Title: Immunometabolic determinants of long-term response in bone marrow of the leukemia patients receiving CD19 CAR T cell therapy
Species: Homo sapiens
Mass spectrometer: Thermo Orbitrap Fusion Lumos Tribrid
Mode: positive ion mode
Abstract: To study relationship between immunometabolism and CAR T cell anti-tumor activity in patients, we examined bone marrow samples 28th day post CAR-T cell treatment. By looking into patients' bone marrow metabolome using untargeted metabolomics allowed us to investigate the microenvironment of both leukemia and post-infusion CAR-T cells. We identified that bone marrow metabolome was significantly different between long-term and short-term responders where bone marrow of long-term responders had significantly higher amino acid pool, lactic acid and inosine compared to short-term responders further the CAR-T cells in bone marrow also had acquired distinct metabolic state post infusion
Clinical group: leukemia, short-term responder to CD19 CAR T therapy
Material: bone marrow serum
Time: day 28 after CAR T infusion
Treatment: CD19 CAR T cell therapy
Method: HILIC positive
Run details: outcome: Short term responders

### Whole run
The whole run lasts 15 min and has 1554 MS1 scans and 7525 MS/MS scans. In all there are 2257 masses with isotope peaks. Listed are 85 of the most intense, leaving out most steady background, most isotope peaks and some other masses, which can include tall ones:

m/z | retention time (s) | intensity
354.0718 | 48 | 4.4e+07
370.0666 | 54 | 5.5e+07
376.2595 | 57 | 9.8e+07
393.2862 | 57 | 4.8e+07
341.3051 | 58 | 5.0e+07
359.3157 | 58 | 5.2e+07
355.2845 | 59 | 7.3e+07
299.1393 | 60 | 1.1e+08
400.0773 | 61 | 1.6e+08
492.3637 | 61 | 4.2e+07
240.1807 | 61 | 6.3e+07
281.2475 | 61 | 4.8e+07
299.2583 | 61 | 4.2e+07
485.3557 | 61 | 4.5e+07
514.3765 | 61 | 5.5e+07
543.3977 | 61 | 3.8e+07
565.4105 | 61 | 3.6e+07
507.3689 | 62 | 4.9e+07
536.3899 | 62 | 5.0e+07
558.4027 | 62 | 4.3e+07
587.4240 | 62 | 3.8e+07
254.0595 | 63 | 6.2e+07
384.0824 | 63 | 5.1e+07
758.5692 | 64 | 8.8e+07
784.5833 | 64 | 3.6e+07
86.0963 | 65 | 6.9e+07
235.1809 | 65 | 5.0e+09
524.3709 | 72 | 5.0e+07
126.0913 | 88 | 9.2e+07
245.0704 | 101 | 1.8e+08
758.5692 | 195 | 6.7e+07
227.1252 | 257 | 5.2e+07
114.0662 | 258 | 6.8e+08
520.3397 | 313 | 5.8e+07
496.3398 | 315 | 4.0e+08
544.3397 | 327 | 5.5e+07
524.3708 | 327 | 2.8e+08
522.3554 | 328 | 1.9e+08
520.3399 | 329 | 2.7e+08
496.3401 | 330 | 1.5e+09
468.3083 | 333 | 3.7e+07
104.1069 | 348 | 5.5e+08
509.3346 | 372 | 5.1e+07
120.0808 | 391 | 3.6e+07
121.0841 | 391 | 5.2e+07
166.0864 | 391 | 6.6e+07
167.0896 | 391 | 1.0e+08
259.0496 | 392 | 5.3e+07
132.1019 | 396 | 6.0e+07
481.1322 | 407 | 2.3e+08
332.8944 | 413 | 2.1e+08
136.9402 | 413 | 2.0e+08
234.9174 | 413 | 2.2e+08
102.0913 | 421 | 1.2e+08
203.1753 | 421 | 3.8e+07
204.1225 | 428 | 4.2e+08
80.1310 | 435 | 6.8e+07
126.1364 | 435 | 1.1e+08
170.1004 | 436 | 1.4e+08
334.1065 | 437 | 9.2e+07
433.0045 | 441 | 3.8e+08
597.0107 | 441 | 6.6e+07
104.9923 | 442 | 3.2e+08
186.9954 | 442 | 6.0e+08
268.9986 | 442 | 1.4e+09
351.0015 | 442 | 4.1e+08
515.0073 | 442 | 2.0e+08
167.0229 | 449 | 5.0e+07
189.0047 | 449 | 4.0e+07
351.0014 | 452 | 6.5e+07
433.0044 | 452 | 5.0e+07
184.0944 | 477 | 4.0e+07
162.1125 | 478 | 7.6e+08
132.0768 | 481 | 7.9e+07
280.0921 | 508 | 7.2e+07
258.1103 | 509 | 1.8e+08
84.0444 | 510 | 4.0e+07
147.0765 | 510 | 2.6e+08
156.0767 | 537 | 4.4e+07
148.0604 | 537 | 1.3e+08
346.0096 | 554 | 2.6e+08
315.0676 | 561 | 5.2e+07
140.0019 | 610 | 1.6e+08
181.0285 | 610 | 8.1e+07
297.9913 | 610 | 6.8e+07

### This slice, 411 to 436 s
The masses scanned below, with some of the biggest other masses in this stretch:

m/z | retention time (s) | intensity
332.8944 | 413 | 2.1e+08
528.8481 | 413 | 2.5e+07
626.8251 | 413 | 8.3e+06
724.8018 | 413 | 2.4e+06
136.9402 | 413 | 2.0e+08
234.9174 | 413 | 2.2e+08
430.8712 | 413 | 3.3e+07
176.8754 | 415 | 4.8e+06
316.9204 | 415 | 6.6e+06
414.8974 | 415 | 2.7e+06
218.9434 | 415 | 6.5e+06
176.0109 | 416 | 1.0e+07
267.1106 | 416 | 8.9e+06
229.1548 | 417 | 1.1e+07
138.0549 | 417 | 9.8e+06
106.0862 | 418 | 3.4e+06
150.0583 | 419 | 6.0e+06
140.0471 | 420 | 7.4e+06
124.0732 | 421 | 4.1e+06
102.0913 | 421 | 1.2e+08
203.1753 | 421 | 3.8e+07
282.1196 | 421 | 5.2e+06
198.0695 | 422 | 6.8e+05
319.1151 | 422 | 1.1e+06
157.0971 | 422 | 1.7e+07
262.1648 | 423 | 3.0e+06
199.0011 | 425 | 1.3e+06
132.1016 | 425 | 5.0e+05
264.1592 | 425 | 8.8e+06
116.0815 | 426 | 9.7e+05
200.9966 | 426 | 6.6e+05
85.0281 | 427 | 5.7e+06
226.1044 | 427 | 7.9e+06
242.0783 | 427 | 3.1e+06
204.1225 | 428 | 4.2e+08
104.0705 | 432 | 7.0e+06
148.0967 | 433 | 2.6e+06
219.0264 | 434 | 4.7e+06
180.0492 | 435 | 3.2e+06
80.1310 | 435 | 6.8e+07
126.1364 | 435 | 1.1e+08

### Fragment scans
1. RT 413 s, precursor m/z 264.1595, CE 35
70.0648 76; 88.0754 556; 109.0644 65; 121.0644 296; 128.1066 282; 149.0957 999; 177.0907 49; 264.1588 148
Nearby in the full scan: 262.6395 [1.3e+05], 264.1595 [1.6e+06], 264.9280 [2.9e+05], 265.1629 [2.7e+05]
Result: Ion formula C15H22NO3+; adduct and structure open. Class: Organooxygen compounds.
Peaks:
264.1588 precursor
177.0907 C11H13O2+ (C4H9NO lost)
149.0957 C10H13O+ (C5H9NO2 lost)
128.1066 C7H14NO+ (C8H8O2 lost)
121.0644 C8H9O+ (C7H13NO2 lost)
109.0644 C7H9O+ (C8H13NO2 lost)
88.0754 C4H10NO+ (C11H12O2 lost)
70.0648 C4H8N+ (C11H14O3 lost)

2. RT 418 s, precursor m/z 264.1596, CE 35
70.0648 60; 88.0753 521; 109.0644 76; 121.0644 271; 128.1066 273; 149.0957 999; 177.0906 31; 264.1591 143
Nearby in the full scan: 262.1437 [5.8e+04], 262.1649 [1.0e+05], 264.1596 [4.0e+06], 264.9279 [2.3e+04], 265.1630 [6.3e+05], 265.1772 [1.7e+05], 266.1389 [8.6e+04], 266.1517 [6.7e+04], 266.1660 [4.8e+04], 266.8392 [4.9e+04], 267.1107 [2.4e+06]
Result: Ion formula C15H22NO3+; adduct and structure open. Class: Organooxygen compounds.
Peaks:
264.1591 precursor
149.0957 C10H13O+ (C5H9NO2 lost)
128.1066 C7H14NO+ (C8H8O2 lost)
121.0644 C8H9O+ (C7H13NO2 lost)
109.0644 C7H9O+ (C8H13NO2 lost)
88.0753 C4H10NO+ (C11H12O2 lost)
70.0648 C4H8N+ (C11H14O3 lost)

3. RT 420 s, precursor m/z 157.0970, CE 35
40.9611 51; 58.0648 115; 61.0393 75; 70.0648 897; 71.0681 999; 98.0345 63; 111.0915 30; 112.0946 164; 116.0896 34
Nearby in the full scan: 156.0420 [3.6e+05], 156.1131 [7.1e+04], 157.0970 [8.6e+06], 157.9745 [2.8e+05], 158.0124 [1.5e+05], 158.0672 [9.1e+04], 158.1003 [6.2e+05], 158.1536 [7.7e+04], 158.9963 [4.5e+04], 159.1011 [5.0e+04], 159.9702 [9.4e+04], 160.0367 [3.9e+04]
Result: Ion formula C7H13N2O2+; adduct and structure open. Much of the strong signal is not assigned to this ion.

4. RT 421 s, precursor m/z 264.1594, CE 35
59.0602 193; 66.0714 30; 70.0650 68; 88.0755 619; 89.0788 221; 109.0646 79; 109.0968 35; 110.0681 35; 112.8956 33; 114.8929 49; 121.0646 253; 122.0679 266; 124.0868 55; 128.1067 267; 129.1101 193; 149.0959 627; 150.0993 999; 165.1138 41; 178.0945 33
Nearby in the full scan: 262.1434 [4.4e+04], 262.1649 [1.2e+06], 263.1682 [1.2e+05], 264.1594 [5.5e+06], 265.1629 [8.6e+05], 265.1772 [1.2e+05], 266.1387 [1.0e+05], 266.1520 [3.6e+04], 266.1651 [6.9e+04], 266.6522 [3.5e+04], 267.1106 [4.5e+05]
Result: Likely formula C15H21NO3 ([M+H]+, ion C15H22NO3+). Much of the strong signal is not assigned to this ion.

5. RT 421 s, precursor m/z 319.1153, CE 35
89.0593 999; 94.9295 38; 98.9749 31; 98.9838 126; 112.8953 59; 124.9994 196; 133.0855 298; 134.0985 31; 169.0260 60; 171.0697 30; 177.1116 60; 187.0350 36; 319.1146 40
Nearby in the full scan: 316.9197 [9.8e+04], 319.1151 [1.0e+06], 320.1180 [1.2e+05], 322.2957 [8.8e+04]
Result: Likely formula C10H23O9P ([M+H]+, ion C10H24O9P+). Class: Organic phosphoric acids and derivatives.
Structure candidates for C10H23O9P [M+H]+, most likely first:
O=P(O)(O)OCCOCCOCCOCCOCCO (in silico), p=22%
not listed, p=78%
Peaks:
319.1146 precursor
177.1116 C8H17O4+ (C2H7O5P lost)
169.0260 C4H10O5P+ (C6H14O4 lost)
133.0855 C6H13O3+ (C4H11O6P lost)
124.9994 C2H6O4P+ (C8H18O5 lost)
98.9838 H4O4P+
89.0593 C4H9O2+

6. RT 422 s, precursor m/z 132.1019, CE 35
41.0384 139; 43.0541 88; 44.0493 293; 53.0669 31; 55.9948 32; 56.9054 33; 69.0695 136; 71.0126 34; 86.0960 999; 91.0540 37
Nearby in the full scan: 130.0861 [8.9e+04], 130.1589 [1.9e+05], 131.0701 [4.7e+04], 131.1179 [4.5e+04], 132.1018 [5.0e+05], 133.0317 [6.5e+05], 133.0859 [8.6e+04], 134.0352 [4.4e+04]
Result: Level 3: C6H13NO2 | [M+H]+ | Leucine or isomer | CC(C)CC(N)C(=O)O Could also be Norleucine (CCCCC(N)C(=O)O). Class: Carboxylic acids and derivatives.
Peaks:
86.0960 C5H12N+ (CH2O2 lost)
69.0695 C5H9+ (CH5NO2 lost)
44.0493 C2H6N+ (C4H8O2 lost)
43.0541 C3H7+ (C3H7NO2 lost)
41.0384 C3H5+ (C3H9NO2 lost)

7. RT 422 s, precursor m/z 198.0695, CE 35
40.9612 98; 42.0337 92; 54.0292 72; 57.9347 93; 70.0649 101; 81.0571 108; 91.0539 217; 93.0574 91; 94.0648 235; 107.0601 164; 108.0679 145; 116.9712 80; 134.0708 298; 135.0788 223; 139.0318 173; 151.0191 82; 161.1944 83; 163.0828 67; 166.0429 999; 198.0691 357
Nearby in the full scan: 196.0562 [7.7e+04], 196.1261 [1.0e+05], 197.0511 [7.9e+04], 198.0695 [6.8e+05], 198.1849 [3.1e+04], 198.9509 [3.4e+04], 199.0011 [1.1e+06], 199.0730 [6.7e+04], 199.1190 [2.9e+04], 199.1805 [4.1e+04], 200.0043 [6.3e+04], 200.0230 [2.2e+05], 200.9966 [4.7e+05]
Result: Formula only (level 4): ion C8H12N3OS+; adduct uncertain.
Peaks:
198.0691 precursor
166.0429 C7H8N3S+ (CH4O lost)
139.0318 C6H7N2S+ (C2H5NO lost)
135.0788 C7H9N3+•
134.0708 C7H8N3+ (CH4OS lost)
108.0679 C6H8N2+•
107.0601 C6H7N2+ (C2H5NOS lost)
94.0648 C6H8N+ (C2H4N2OS lost)
91.0539 C7H7+ (CH5N3OS lost)
70.0649 C4H8N+ (C4H4N2OS lost)
42.0337 C2H4N+ (C6H8N2OS lost)

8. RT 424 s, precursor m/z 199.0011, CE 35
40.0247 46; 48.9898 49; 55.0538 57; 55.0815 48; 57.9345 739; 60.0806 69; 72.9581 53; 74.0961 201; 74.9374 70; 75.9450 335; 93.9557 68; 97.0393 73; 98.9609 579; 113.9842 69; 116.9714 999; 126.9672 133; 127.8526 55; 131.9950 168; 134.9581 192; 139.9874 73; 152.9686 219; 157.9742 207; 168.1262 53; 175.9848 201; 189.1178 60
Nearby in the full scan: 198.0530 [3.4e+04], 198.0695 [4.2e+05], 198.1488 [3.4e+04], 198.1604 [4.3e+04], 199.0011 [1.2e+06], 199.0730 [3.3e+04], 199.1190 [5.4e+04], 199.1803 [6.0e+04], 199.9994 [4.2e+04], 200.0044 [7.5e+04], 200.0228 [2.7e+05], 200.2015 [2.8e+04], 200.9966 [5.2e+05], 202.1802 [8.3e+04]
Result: Likely inorganic or metal-containing ion.

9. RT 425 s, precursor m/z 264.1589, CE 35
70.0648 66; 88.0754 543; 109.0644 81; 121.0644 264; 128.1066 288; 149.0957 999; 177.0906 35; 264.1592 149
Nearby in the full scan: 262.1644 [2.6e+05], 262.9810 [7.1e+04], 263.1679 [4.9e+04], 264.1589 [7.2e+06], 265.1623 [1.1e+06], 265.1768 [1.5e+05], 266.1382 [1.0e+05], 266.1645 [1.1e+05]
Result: Likely formula C15H21NO3 ([M+H]+, ion C15H22NO3+). Class: Organooxygen compounds.
Structure candidates for C15H21NO3 [M+H]+, most likely first:
1-(4-methoxyphenyl)-2-methyl-2-morpholin-4-ylpropan-1-one, COc1ccc(C(=O)C(C)(C)N2CCOCC2)cc1, p=49%
1-(3-methoxyphenyl)-2-methyl-2-morpholin-4-ylpropan-1-one, COc1cccc(C(=O)C(C)(C)N2CCOCC2)c1, p=26%
not listed, p=25%
Peaks:
264.1592 precursor
149.0957 C10H13O+ (C5H9NO2 lost)
128.1066 C7H14NO+ (C8H8O2 lost)
121.0644 C8H9O+ (C7H13NO2 lost)
109.0644 C7H9O+ (C8H13NO2 lost)
88.0754 C4H10NO+ (C11H12O2 lost)
70.0648 C4H8N+ (C11H14O3 lost)

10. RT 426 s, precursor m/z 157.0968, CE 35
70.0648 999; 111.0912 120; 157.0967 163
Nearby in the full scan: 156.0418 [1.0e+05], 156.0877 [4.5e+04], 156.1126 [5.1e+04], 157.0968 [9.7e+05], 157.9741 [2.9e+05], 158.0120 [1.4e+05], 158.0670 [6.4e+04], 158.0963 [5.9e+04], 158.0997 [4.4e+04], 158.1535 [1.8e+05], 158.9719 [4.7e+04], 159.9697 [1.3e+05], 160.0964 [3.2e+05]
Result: Likely formula C7H12N2O2 ([M+H]+, ion C7H13N2O2+). Class: Carboxylic acids and derivatives.
Structure candidates for C7H12N2O2 [M+H]+, most likely first:
4-Homoectoine, CC1=NCCCC(C(=O)O)N1, p=16%
not listed, p=84%
Peaks:
157.0967 precursor
111.0912 C6H11N2+ (CH2O2 lost)
70.0648 C4H8N+ (C3H5NO2 lost)

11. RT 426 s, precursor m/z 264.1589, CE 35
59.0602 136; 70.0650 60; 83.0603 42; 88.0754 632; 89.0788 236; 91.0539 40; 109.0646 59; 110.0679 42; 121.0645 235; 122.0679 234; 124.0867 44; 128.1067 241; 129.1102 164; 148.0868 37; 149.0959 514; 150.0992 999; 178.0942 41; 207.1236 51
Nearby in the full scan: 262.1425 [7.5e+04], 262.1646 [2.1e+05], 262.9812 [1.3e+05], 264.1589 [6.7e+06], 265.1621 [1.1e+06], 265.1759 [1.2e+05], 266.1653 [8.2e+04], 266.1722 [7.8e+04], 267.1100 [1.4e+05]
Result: Likely formula C15H21NO3 ([M+H]+, ion C15H22NO3+). Much of the strong signal is not assigned to this ion.

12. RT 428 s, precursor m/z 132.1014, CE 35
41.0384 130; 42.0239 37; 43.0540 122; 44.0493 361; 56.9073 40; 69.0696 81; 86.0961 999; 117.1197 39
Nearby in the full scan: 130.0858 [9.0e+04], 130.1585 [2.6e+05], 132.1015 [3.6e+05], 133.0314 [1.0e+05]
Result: [M+H]+ of C6H13NO2. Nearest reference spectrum Leucine, CC(C)CC(N)C(=O)O; the fit is partial, so an isomer is as likely. Could also be Norleucine (CCCCC(N)C(=O)O). Compound class: Carboxylic acids and derivatives.
Peaks:
86.0961 C5H12N+ (CH2O2 lost)
69.0696 C5H9+ (CH5NO2 lost)
44.0493 C2H6N+ (C4H8O2 lost)
43.0540 C3H7+ (C3H7NO2 lost)
41.0384 C3H5+ (C3H9NO2 lost)

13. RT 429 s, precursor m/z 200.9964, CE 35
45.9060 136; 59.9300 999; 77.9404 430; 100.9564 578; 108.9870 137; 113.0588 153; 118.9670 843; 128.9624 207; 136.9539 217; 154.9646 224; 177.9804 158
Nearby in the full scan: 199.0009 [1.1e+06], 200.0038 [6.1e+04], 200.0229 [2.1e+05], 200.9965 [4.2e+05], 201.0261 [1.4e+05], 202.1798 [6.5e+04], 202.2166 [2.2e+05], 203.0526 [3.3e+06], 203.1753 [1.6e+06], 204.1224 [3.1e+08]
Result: Likely inorganic or metal-containing ion.

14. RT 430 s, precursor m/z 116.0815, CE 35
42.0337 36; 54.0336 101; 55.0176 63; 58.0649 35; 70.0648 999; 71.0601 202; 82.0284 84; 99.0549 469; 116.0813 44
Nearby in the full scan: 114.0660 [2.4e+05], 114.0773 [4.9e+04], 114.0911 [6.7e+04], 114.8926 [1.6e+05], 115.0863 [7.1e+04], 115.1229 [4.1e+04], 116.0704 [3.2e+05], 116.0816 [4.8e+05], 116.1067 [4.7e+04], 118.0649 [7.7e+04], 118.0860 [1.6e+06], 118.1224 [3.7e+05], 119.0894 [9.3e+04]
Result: Ion formula C4H10N3O+; adduct and structure open.

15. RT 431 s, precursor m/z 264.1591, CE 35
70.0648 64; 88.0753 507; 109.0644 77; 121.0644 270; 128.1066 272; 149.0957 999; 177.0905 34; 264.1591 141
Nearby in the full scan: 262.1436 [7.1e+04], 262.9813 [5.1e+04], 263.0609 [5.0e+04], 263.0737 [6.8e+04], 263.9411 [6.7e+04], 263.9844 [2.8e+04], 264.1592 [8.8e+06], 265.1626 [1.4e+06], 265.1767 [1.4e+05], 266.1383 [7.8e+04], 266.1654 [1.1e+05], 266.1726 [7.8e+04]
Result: Ion formula C15H22NO3+; adduct and structure open. Class: Organooxygen compounds.
Peaks:
264.1591 precursor
149.0957 C10H13O+ (C5H9NO2 lost)
128.1066 C7H14NO+ (C8H8O2 lost)
121.0644 C8H9O+ (C7H13NO2 lost)
109.0644 C7H9O+ (C8H13NO2 lost)
88.0753 C4H10NO+ (C11H12O2 lost)
70.0648 C4H8N+ (C11H14O3 lost)

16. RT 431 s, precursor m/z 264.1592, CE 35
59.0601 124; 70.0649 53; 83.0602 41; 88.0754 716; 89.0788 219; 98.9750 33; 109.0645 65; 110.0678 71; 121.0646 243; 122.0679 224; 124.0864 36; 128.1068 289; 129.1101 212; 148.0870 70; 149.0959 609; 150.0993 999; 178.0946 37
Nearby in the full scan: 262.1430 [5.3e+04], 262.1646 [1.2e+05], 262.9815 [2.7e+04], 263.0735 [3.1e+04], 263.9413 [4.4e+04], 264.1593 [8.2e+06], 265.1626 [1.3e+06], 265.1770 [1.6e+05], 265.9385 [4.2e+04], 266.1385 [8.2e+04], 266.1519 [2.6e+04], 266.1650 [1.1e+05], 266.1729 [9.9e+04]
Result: Likely formula C15H21NO3 ([M+H]+, ion C15H22NO3+).
Structure candidates for C15H21NO3 [M+H]+, most likely first:
1-(4-methoxyphenyl)-2-methyl-2-morpholin-4-ylpropan-1-one, COc1ccc(C(=O)C(C)(C)N2CCOCC2)cc1, p=27%
1-(3-methoxyphenyl)-2-methyl-2-morpholin-4-ylpropan-1-one, COc1cccc(C(=O)C(C)(C)N2CCOCC2)c1, p=5%
2-(4-methoxyphenyl)-2-methyl-1-morpholin-4-ylpropan-1-one, COc1ccc(C(C)(C)C(=O)N2CCOCC2)cc1, p=4%
not listed, p=64%
Peaks:
149.0959 C10H13O+ (C5H9NO2 lost)
128.1068 C7H14NO+ (C8H8O2 lost)
121.0646 C8H9O+ (C7H13NO2 lost)
109.0645 C7H9O+ (C8H13NO2 lost)
88.0754 C4H10NO+ (C11H12O2 lost)
70.0649 C4H8N+ (C11H14O3 lost)

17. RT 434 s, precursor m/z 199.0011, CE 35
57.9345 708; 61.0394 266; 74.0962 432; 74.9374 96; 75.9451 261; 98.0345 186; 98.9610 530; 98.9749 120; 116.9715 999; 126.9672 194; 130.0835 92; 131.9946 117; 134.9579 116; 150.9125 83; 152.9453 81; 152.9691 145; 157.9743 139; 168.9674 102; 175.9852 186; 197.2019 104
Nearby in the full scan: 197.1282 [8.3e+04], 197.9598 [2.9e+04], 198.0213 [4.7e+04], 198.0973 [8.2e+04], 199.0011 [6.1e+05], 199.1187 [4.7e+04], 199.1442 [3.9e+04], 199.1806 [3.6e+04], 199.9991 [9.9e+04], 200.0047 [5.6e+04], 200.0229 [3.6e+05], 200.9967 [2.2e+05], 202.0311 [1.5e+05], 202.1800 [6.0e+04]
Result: Likely inorganic or metal-containing ion.

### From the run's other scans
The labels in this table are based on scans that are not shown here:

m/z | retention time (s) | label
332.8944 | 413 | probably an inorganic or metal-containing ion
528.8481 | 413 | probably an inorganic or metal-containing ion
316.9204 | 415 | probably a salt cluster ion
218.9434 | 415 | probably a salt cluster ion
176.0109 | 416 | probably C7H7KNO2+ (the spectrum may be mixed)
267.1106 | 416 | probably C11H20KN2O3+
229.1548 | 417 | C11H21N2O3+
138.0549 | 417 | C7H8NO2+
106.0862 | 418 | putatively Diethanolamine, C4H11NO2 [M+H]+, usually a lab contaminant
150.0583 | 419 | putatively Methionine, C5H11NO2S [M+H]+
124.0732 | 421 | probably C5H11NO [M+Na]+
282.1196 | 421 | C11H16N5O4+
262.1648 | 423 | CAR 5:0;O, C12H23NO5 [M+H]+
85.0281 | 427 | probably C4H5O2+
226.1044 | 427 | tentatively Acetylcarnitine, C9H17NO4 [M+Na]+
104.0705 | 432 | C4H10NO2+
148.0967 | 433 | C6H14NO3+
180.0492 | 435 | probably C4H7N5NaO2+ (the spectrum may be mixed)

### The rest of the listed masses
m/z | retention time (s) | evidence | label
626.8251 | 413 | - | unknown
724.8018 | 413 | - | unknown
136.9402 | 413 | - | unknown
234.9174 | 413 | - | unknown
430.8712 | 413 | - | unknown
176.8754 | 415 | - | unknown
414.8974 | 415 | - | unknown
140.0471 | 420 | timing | probably [M+K]+ of the molecule that gives 124.0732 (C5H11NO)
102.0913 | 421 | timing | probably [M+H]+ of the molecule that gives 124.0732 (C5H11NO)
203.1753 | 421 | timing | probably [2M+H]+ of the molecule that gives 124.0732 (C5H11NO)
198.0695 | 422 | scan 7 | C8H12N3OS+
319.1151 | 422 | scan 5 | probably C10H23O9P [M+H]+
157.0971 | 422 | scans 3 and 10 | probably C7H12N2O2 [M+H]+
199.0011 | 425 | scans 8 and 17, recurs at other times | probably an inorganic or metal-containing ion (perhaps background, or a peak's tail)
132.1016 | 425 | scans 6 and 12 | tentatively Leucine or an isomer, C6H13NO2 [M+H]+
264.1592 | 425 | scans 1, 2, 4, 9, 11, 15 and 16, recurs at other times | probably C15H21NO3 [M+H]+ (the spectrum may be mixed) (perhaps background, or a peak's tail)
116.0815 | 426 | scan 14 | probably C4H10N3O+
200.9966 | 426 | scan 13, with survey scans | probably an isotope peak of 199.0011
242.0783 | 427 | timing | probably [M+K]+ of the molecule that gives 226.1044 (tentatively Acetylcarnitine)
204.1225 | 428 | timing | probably [M+H]+ of the molecule that gives 226.1044 (tentatively Acetylcarnitine)
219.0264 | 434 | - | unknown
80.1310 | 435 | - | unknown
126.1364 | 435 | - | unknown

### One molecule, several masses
- At 421 s, 4 masses probably come from one molecule, C5H11NO: 124.0732 [M+Na]+, 102.0913 [M+H]+, 140.0471 [M+K]+ and 203.1753 [2M+H]+.
- At 427 s, 3 masses probably come from one molecule, tentatively Acetylcarnitine (C9H17NO4): 226.1044 [M+Na]+, 204.1225 [M+H]+ and 242.0783 [M+K]+.